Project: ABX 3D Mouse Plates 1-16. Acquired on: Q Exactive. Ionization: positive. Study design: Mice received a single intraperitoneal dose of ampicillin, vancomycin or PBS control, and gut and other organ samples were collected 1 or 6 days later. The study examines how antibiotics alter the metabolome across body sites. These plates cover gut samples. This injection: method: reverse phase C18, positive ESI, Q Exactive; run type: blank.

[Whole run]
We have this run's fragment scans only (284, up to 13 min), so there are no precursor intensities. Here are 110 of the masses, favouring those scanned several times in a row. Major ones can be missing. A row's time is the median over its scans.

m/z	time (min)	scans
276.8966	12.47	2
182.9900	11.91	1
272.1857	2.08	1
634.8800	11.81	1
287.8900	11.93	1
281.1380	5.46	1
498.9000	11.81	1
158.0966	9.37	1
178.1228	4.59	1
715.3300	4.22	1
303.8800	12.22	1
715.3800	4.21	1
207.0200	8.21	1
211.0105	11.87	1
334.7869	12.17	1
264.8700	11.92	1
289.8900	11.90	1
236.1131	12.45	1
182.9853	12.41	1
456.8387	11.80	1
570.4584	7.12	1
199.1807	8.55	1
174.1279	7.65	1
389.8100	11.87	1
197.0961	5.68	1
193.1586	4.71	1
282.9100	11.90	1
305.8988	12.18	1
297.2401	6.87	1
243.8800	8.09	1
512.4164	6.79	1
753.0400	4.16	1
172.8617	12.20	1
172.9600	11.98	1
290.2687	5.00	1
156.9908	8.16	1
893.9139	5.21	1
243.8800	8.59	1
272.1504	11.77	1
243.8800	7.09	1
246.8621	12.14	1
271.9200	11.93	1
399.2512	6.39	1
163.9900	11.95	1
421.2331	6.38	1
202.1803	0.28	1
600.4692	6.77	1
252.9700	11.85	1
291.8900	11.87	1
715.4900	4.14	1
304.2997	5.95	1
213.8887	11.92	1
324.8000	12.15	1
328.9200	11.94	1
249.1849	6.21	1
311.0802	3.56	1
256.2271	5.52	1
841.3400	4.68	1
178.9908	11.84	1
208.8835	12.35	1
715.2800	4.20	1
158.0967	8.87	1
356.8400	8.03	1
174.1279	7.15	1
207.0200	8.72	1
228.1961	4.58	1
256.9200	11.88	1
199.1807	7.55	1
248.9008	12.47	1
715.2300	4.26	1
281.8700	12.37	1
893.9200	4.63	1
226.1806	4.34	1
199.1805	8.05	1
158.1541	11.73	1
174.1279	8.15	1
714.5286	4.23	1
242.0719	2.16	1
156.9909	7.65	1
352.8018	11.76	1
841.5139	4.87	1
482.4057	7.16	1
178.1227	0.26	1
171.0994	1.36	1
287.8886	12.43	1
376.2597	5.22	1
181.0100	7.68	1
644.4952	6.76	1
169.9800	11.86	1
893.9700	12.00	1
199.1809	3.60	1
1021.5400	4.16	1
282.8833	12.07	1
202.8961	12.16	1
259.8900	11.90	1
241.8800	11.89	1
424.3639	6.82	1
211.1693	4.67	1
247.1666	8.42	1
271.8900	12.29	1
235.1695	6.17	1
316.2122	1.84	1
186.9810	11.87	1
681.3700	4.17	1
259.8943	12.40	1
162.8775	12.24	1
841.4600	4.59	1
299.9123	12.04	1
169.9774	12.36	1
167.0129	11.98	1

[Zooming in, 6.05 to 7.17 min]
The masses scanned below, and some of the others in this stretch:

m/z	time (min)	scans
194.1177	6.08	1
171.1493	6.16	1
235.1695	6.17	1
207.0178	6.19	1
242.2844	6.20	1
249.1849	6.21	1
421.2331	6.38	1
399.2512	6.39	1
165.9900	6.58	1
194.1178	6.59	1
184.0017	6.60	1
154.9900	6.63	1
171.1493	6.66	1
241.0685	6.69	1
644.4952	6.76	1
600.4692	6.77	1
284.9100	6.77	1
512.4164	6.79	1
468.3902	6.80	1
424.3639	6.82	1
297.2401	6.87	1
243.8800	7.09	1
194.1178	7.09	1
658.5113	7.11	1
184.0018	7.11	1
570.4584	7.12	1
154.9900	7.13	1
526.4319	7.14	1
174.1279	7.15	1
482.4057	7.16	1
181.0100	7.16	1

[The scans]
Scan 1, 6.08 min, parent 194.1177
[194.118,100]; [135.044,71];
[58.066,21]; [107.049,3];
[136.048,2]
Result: [M]+ of C11H16NO2; best candidate, uncertain: (4-carboxyphenyl)methyl-trimethylazanium, C[N+](C)(C)Cc1ccc(C(=O)O)cc1.
Assigned peaks: 58.066 = C3H8N+ (C8H8O2 lost) | 107.049 = C7H7O+ (C4H9NO lost) | 135.044 = C8H7O2+ (C3H9N lost) | 194.118 = precursor
Chance of each structure for C11H16NO2 [M]+: (4-carboxyphenyl)methyl-trimethylazanium, C[N+](C)(C)Cc1ccc(C(=O)O)cc1 (0.58) | (3-carboxyphenyl)methyl-trimethylazanium, C[N+](C)(C)Cc1cccc(C(=O)O)c1 (0.06) | other (0.36)

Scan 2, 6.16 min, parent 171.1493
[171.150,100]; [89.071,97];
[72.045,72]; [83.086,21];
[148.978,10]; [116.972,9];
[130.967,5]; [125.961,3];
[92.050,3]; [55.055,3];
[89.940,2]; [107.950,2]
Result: [M+H]+ of C9H18N2O; best candidate, uncertain: 3-Cyclohexyl-1,1-dimethylurea, CN(C)C(=O)NC1CCCCC1.
Assigned peaks: 72.045 = C3H6NO+ (C6H13N lost) | 83.086 = C6H11+ (C3H8N2O lost) | 89.071 = C3H9N2O+ (C6H10 lost) | 171.150 = precursor
Chance of each structure for C9H18N2O [M+H]+: 3-Cyclohexyl-1,1-dimethylurea, CN(C)C(=O)NC1CCCCC1 (0.58) | other (0.42)

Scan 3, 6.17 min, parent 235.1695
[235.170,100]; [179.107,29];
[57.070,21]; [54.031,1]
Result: Tentatively 3,5-Ditert-butyl-4-hydroxybenzaldehyde, CC(C)(C)c1cc(C=O)cc(C(C)(C)C)c1O or a related isomer (C15H22O2, [M+H]+).
Assigned peaks: 57.070 = C4H9+ (C11H14O2 lost) | 179.107 = C11H15O2+ (C4H8 lost) | 235.170 = precursor
Chance of each structure for C15H22O2 [M+H]+: 3,5-Ditert-butyl-4-hydroxybenzaldehyde, CC(C)(C)c1cc(C=O)cc(C(C)(C)C)c1O (0.49) | 3,5-Di-tert-butylsalicylaldehyde, CC(C)(C)c1cc(C=O)c(O)c(C(C)(C)C)c1 (0.13) | [2,6-di(butan-2-yl)phenyl] formate, CCC(C)c1cccc(C(C)CC)c1OC=O (0.04) | other (0.34)

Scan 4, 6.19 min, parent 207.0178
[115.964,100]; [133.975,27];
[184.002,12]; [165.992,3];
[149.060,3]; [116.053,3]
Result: Likely inorganic or metal-containing ion.

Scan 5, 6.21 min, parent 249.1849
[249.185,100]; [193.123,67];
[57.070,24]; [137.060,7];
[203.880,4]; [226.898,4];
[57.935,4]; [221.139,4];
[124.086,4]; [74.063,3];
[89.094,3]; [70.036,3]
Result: [M+H]+ of C16H24O2, probably 3',5'-Bis(tert-butyl)-4'-hydroxyacetophenone, CC(=O)c1cc(C(C)(C)C)c(O)c(C(C)(C)C)c1.
Assigned peaks: 57.070 = C4H9+ (C12H16O2 lost) | 137.060 = C8H9O2+ (C8H16 lost) | 193.123 = C12H17O2+ (C4H8 lost) | 249.185 = precursor
Chance of each structure for C16H24O2 [M+H]+: 3',5'-Bis(tert-butyl)-4'-hydroxyacetophenone, CC(=O)c1cc(C(C)(C)C)c(O)c(C(C)(C)C)c1 (0.74) | 1-(3,5-ditert-butyl-2-hydroxyphenyl)ethanone, CC(=O)c1cc(C(C)(C)C)cc(C(C)(C)C)c1O (0.03) | 7-tert-butyl-2,2,8-trimethyl-3,4-dihydrochromen-6-ol, Cc1c2c(cc(O)c1C(C)(C)C)CCC(C)(C)O2 (0.03) | other (0.20)

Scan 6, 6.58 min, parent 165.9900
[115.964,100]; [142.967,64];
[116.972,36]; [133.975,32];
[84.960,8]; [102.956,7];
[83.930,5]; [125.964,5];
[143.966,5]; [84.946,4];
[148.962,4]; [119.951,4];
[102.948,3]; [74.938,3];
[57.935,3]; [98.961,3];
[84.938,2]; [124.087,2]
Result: Likely inorganic or metal-containing ion.

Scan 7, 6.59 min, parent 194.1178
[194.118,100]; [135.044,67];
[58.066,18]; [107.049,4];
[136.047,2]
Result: [M]+ of C11H16NO2; best candidate, uncertain: (4-carboxyphenyl)methyl-trimethylazanium, C[N+](C)(C)Cc1ccc(C(=O)O)cc1.
Assigned peaks: 58.066 = C3H8N+ (C8H8O2 lost) | 107.049 = C7H7O+ (C4H9NO lost) | 135.044 = C8H7O2+ (C3H9N lost) | 194.118 = precursor
Chance of each structure for C11H16NO2 [M]+: (4-carboxyphenyl)methyl-trimethylazanium, C[N+](C)(C)Cc1ccc(C(=O)O)cc1 (0.58) | (3-carboxyphenyl)methyl-trimethylazanium, C[N+](C)(C)Cc1cccc(C(=O)O)c1 (0.06) | other (0.36)

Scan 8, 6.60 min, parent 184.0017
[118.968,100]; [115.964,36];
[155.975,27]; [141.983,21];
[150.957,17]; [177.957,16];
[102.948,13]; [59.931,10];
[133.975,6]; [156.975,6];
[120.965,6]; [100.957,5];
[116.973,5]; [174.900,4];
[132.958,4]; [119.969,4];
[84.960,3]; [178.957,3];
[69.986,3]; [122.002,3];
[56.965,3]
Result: Likely inorganic or metal-containing ion.

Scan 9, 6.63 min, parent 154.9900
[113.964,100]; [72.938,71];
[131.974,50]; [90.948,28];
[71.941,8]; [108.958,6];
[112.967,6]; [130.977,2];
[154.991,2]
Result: Likely inorganic or metal-containing ion.

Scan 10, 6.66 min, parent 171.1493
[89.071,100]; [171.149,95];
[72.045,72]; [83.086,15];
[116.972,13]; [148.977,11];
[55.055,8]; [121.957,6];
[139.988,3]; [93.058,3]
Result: [M+H]+ of C9H18N2O; best candidate, uncertain: 3-Cyclohexyl-1,1-dimethylurea, CN(C)C(=O)NC1CCCCC1.
Assigned peaks: 55.055 = C4H7+ (C5H12N2O lost) | 72.045 = C3H6NO+ (C6H13N lost) | 83.086 = C6H11+ (C3H8N2O lost) | 89.071 = C3H9N2O+ (C6H10 lost) | 171.149 = precursor
Chance of each structure for C9H18N2O [M+H]+: 3-Cyclohexyl-1,1-dimethylurea, CN(C)C(=O)NC1CCCCC1 (0.58) | other (0.42)

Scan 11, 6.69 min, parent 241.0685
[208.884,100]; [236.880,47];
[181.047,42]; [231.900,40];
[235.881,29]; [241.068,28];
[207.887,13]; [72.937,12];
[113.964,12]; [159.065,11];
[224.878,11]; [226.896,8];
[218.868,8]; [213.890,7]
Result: Ion formula C9H14NaO6+; adduct and structure open. Some main peaks are unassigned, so the spectrum may be mixed.

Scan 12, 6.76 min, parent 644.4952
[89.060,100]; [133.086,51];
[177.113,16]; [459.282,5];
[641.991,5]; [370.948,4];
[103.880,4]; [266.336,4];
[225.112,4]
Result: C32H70NO11+; most likely C32H66O11 as [M+NH4]+. No structure assigned.
Assigned peaks: 89.060 = C4H9O2+ | 133.086 = C6H13O3+ | 177.113 = C8H17O4+ | 459.282 = C20H43O11+ (C12H27N lost)
Chance of each structure for C32H66O11 [M+NH4]+: CCCCCCCCCCCCOCCOCCOCCOCCOCCOCCOCCOCCOCCOCCO (0.37) | CC(C)CC(C)CC(CC(C)C)OCCOCCOCCOCCOCCOCCOCCOCCOCCOCCO (0.06) | CCCCCCCCCCC(C)OCCOCCOCCOCCOCCOCCOCCOCCOCCOCCO (in silico) (0.04) | other (0.53)

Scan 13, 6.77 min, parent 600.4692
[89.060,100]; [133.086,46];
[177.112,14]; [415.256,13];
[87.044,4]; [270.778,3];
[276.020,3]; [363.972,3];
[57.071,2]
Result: Likely Polidocanol, CCCCCCCCCCCCOCCOCCOCCOCCOCCOCCOCCOCCOCCO or a close isomer (C30H62O10, [M+NH4]+).
Assigned peaks: 89.060 = C4H9O2+ | 133.086 = C6H13O3+ | 177.112 = C8H17O4+ | 415.256 = C18H39O10+ (C12H27N lost)

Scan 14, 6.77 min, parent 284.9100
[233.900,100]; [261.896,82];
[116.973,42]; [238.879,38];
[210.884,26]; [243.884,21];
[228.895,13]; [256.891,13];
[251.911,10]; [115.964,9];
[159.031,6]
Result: Likely inorganic or metal-containing ion.

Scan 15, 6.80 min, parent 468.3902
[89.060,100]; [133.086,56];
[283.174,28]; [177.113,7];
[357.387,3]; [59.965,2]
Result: C24H54NO7+; most likely C24H50O7 as [M+NH4]+. No structure assigned.
Assigned peaks: 283.174 = C12H27O7+ (C12H27N lost)
Chance of each structure for C24H50O7 [M+NH4]+: Hexaethylene glycol monododecyl ether, CCCCCCCCCCCCOCCOCCOCCOCCOCCOCCO (0.15) | CCCCCCCCCCC(C)OCCOCCOCCOCCOCCOCCO (in silico) (0.05) | CCCCCCCC(CCCC)OCCOCCOCCOCCOCCOCCO (0.04) | other (0.76)

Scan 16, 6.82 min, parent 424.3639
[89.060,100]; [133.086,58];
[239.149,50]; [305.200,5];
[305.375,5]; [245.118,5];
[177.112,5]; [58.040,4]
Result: Likely Laureth-5, CCCCCCCCCCCCOCCOCCOCCOCCOCCO or a close isomer (C22H46O6, [M+NH4]+).
Assigned peaks: 239.149 = C10H23O6+ (C12H27N lost)
Chance of each structure for C22H46O6 [M+NH4]+: Laureth-5, CCCCCCCCCCCCOCCOCCOCCOCCOCCO (0.48) | CCCCCCCCCCC(C)OCCOCCOCCOCCOCCO (0.17) | CCCCCCCCCC(CC)OCCOCCOCCOCCOCCO (0.09) | CCCCCCCC(CCCC)OCCOCCOCCOCCOCCO (0.04) | other (0.22)

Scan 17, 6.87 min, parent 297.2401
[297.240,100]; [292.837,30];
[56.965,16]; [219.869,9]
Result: Likely inorganic or metal-containing ion. A better scan would help confirm this.

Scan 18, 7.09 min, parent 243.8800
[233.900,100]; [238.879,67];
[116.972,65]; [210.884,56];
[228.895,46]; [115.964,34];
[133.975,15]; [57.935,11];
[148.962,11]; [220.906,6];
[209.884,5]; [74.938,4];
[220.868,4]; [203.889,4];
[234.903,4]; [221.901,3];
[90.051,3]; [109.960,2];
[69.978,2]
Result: Likely inorganic or metal-containing ion.

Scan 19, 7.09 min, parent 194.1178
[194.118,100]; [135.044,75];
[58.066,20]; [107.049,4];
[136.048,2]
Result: [M]+ of C11H16NO2; best candidate, uncertain: (4-carboxyphenyl)methyl-trimethylazanium, C[N+](C)(C)Cc1ccc(C(=O)O)cc1.
Assigned peaks: 58.066 = C3H8N+ (C8H8O2 lost) | 107.049 = C7H7O+ (C4H9NO lost) | 135.044 = C8H7O2+ (C3H9N lost) | 194.118 = precursor
Chance of each structure for C11H16NO2 [M]+: (4-carboxyphenyl)methyl-trimethylazanium, C[N+](C)(C)Cc1ccc(C(=O)O)cc1 (0.58) | (3-carboxyphenyl)methyl-trimethylazanium, C[N+](C)(C)Cc1cccc(C(=O)O)c1 (0.06) | other (0.36)

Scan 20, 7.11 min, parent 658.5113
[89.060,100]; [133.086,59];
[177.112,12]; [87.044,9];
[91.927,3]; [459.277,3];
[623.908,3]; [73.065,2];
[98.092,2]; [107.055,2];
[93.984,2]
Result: C33H72NO11+; most likely C33H68O11 as [M+NH4]+. No structure assigned. Likely class: Organooxygen compounds.
Assigned peaks: 87.044 = C4H7O2+ | 89.060 = C4H9O2+ | 133.086 = C6H13O3+ | 177.112 = C8H17O4+
Chance of each structure for C33H68O11 [M+NH4]+: C13-Alcohol-10-ethoxylate, CCCCCCCCCCCCCOCCOCCOCCOCCOCCOCCOCCOCCOCCOCCO (0.23) | CCCCCCCCCCCC(C)OCCOCCOCCOCCOCCOCCOCCOCCOCCOCCO (0.20) | CC(C)CCCCCCCCCCOCCOCCOCCOCCOCCOCCOCCOCCOCCOCCO (0.05) | other (0.52)

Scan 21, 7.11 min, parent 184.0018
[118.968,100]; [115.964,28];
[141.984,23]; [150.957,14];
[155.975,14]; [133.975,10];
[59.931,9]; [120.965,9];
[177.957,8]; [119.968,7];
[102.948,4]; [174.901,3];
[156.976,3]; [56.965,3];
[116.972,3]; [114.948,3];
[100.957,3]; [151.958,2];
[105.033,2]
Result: Likely inorganic or metal-containing ion.

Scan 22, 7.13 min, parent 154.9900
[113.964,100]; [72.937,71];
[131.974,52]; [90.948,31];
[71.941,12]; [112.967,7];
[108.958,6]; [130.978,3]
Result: Likely inorganic or metal-containing ion.

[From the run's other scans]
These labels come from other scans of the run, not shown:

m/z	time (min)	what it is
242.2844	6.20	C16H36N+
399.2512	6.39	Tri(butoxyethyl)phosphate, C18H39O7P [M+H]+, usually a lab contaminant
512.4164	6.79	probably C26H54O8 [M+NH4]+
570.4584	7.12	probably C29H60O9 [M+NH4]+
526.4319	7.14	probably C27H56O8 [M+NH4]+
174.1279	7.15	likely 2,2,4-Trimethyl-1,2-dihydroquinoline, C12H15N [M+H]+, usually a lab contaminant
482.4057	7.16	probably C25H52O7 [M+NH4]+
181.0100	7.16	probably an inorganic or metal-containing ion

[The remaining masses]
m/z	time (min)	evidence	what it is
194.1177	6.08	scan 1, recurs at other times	tentatively (4-carboxyphenyl)methyl-trimethylazanium, C11H16NO2 [M]+, usually a lab contaminant (perhaps background, or a peak's tail)
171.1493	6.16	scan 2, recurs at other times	tentatively 3-Cyclohexyl-1,1-dimethylurea, C9H18N2O [M+H]+ (perhaps background, or a peak's tail)
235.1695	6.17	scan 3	tentatively 3,5-Ditert-butyl-4-hydroxybenzaldehyde or an isomer, C15H22O2 [M+H]+, usually a lab contaminant
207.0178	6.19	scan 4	probably an inorganic or metal-containing ion
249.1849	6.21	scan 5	likely 3',5'-Bis(tert-butyl)-4'-hydroxyacetophenone, C16H24O2 [M+H]+, usually a lab contaminant
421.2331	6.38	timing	probably [M+Na]+ of the molecule that gives 399.2512 (Tri(butoxyethyl)phosphate), usually a lab contaminant
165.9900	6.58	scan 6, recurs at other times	probably an inorganic or metal-containing ion (perhaps background, or a peak's tail)
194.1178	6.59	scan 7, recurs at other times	tentatively (4-carboxyphenyl)methyl-trimethylazanium, C11H16NO2 [M]+, usually a lab contaminant (perhaps background, or a peak's tail)
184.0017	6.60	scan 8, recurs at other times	probably an inorganic or metal-containing ion (perhaps background, or a peak's tail)
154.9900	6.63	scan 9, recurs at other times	probably an inorganic or metal-containing ion (perhaps background, or a peak's tail)
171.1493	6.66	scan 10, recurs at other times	tentatively 3-Cyclohexyl-1,1-dimethylurea, C9H18N2O [M+H]+ (perhaps background, or a peak's tail)
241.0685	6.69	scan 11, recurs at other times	probably C9H14NaO6+ (the spectrum may be mixed) (perhaps background, or a peak's tail)
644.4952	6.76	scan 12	probably C32H66O11 [M+NH4]+
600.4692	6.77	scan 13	likely Polidocanol or an isomer, C30H62O10 [M+NH4]+, usually a lab contaminant
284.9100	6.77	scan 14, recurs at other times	probably an inorganic or metal-containing ion (perhaps background, or a peak's tail)
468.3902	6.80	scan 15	probably C24H50O7 [M+NH4]+
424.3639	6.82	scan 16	likely Laureth-5 or an isomer, C22H46O6 [M+NH4]+, usually a lab contaminant
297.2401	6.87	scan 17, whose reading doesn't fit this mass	not assigned
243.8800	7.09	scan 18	probably an inorganic or metal-containing ion
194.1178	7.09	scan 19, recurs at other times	tentatively (4-carboxyphenyl)methyl-trimethylazanium, C11H16NO2 [M]+, usually a lab contaminant (perhaps background, or a peak's tail)
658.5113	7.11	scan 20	probably C33H68O11 [M+NH4]+
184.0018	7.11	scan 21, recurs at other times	probably an inorganic or metal-containing ion (perhaps background, or a peak's tail)
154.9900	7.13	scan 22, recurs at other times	probably an inorganic or metal-containing ion (perhaps background, or a peak's tail)

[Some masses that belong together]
- At 6.39 min, 2 masses probably come from one molecule, Tri(butoxyethyl)phosphate (C18H39O7P), usually a lab contaminant: 399.2512 [M+H]+ and 421.2331 [M+Na]+.